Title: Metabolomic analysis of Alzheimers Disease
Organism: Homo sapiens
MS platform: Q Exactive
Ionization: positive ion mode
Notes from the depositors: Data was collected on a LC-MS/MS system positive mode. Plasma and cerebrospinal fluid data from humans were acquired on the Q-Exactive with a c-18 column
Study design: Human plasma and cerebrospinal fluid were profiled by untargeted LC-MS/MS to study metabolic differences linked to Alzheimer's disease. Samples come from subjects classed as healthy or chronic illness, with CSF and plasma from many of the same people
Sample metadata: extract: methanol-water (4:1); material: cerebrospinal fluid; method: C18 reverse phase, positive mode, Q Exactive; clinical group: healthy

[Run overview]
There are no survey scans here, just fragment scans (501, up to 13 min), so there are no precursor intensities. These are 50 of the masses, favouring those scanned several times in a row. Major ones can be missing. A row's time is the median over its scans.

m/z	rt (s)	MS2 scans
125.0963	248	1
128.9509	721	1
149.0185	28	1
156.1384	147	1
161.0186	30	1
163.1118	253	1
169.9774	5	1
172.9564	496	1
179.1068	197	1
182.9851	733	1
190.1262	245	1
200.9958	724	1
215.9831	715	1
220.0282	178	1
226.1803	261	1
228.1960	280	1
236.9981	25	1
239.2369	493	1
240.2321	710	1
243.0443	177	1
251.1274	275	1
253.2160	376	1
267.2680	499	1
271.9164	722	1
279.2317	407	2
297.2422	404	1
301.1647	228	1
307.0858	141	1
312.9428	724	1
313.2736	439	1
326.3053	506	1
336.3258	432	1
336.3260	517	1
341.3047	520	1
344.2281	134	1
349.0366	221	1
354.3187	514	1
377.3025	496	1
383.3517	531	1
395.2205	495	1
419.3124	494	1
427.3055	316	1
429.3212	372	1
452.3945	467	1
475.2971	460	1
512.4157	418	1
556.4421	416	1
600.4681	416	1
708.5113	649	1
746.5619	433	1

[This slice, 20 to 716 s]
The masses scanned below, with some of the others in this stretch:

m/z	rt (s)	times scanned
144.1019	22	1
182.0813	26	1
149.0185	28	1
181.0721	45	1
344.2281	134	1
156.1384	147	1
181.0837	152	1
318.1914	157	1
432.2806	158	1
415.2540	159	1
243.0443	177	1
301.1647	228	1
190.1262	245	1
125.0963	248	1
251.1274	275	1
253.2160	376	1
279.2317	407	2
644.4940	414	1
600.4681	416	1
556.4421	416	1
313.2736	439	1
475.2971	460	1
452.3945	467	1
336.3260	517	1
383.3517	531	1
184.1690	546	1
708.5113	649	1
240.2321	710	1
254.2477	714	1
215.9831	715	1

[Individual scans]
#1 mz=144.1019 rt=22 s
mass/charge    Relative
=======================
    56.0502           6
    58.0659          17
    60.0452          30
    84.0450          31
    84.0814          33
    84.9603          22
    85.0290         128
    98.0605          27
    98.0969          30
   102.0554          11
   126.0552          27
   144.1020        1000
Fragment formulas: 85.0290 C4H5O2+, 84.0814 C5H10N+, 84.0450 C4H6NO+. The ion is C7H14NO2+.

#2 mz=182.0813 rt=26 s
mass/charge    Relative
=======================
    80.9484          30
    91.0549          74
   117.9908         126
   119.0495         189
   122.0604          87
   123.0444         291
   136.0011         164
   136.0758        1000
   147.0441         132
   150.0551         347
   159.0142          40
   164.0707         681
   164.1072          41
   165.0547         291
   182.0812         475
Assigned product ions: 165.0547 C9H9O3+, 164.0707 C9H10NO2+, 150.0551 C8H8NO2+, 136.0758 C8H10NO+, 123.0444 C7H7O2+, 119.0495 C8H7O+. The ion is C9H12NO3+.

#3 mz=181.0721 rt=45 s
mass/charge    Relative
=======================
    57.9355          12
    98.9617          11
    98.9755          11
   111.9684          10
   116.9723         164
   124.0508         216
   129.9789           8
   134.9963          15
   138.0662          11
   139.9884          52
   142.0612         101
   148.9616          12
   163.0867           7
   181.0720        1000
Fragments: 142.0612 C5H8N3O2+, 138.0662 C6H8N3O+, 124.0508 C5H6N3O+. Ion C7H9N4O2+, likely [M+H]+ of C7H8N4O2; structure open. Likely class: Imidazopyrimidines.

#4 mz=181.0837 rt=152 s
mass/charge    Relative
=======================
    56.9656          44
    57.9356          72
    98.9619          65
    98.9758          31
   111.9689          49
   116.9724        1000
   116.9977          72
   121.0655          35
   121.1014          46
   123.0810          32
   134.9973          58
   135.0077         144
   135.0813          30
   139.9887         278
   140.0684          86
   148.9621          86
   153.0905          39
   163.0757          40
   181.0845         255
Ion formula probably C8H14NaO3+. The call may need more than this one scan. Much of the strong signal is not assigned to this ion.

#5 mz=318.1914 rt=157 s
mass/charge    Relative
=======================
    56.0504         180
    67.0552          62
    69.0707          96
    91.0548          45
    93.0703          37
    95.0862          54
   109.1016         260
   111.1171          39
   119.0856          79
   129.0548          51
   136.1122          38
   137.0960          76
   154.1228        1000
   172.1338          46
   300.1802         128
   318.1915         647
Ion formula probably C15H28NO6+. The call may need more than this one scan.

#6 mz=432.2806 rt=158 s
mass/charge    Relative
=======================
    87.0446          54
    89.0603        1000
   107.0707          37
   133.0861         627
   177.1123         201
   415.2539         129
Assigned ions: 177.1123 C8H17O4+, 133.0861 C6H13O3+, 89.0603 C4H9O2+, 87.0446 C4H7O2+. Likely Nonaethylene glycol, OCCOCCOCCOCCOCCOCCOCCOCCOCCO (C18H38O10, [M+NH4]+). Likely class: Organooxygen compounds.
Ranked candidates for C18H38O10 [M+NH4]+: 0.88 Nonaethylene glycol, OCCOCCOCCOCCOCCOCCOCCOCCOCCO; 0.12 other

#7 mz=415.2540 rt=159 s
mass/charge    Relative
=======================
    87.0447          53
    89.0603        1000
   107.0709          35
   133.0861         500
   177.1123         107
Comes out with scan 6, and together they fit one molecule, C18H38O10, as [M+NH4]+ there and [M+H]+ here. That would make the ion C18H39O10+.

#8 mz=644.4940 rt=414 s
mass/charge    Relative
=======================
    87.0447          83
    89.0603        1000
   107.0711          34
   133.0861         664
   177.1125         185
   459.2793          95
Peaks explained: 177.1125 C8H17O4+, 133.0861 C6H13O3+, 89.0603 C4H9O2+, 87.0447 C4H7O2+. Ion C32H70NO11+, likely [M+NH4]+ of C32H66O11; structure open. Likely class: Organooxygen compounds.
Ranked candidates for C32H66O11 [M+NH4]+: 0.37 CCCCCCCCCCCCOCCOCCOCCOCCOCCOCCOCCOCCOCCOCCO; 0.06 CC(C)CC(C)CC(CC(C)C)OCCOCCOCCOCCOCCOCCOCCOCCOCCOCCO; 0.04 CCCCCCCCCCC(C)OCCOCCOCCOCCOCCOCCOCCOCCOCCOCCO (in silico); 0.53 other

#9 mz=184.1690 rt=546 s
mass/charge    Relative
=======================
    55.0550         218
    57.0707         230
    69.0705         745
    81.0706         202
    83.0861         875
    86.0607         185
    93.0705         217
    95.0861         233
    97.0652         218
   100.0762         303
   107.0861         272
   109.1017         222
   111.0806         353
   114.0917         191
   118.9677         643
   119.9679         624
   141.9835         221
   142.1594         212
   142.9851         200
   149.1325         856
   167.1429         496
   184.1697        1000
Fragments: 149.1325 C11H17+, 83.0861 C6H11+. The ion is C11H22NO+.
Ranked candidates for C11H23NO2 [M+H-H2O]+: 0.23 3-hydroxyundecanamide, CCCCCCCCC(O)CC(N)=O; 0.77 other

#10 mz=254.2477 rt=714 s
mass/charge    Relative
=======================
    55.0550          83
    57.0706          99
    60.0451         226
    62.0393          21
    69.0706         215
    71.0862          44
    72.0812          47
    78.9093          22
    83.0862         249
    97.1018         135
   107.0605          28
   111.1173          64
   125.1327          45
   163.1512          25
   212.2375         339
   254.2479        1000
Fragment formulas: 212.2375 C14H30N+, 83.0862 C6H11+. The ion is C16H32NO+.

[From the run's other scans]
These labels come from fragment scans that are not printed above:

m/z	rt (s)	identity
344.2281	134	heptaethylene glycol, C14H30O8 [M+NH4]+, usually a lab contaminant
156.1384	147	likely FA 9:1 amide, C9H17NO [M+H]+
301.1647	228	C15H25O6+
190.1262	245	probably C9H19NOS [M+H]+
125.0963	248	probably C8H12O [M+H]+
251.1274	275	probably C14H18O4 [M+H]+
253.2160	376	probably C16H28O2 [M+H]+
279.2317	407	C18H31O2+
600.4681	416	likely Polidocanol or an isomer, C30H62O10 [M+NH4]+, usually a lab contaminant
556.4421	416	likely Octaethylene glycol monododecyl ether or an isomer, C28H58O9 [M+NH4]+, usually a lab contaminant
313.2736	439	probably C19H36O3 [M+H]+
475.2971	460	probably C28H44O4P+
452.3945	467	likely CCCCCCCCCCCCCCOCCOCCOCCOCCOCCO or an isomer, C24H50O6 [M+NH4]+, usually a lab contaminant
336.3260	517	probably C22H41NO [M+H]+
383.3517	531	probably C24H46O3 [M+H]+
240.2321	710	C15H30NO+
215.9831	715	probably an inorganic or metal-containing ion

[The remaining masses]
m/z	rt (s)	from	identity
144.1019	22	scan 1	C7H14NO2+
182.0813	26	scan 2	C9H12NO3+
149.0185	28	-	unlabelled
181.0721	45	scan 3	probably C7H8N4O2 [M+H]+
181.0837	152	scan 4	tentatively C8H14NaO3+ (the spectrum may be mixed)
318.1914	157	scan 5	tentatively C15H28NO6+
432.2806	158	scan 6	likely Nonaethylene glycol, C18H38O10 [M+NH4]+, usually a lab contaminant
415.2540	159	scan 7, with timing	probably [M+H]+ of the molecule that gives 432.2806 (likely Nonaethylene glycol), usually a lab contaminant
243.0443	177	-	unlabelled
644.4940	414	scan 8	probably C32H66O11 [M+NH4]+, in a PEG-type series, so probably a contaminant
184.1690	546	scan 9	C11H22NO+
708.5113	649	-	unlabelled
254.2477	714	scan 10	C16H32NO+

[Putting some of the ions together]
- At 158 s, 2 masses probably come from one molecule, likely Nonaethylene glycol (C18H38O10), usually a lab contaminant: 432.2806 [M+NH4]+ and 415.2540 [M+H]+.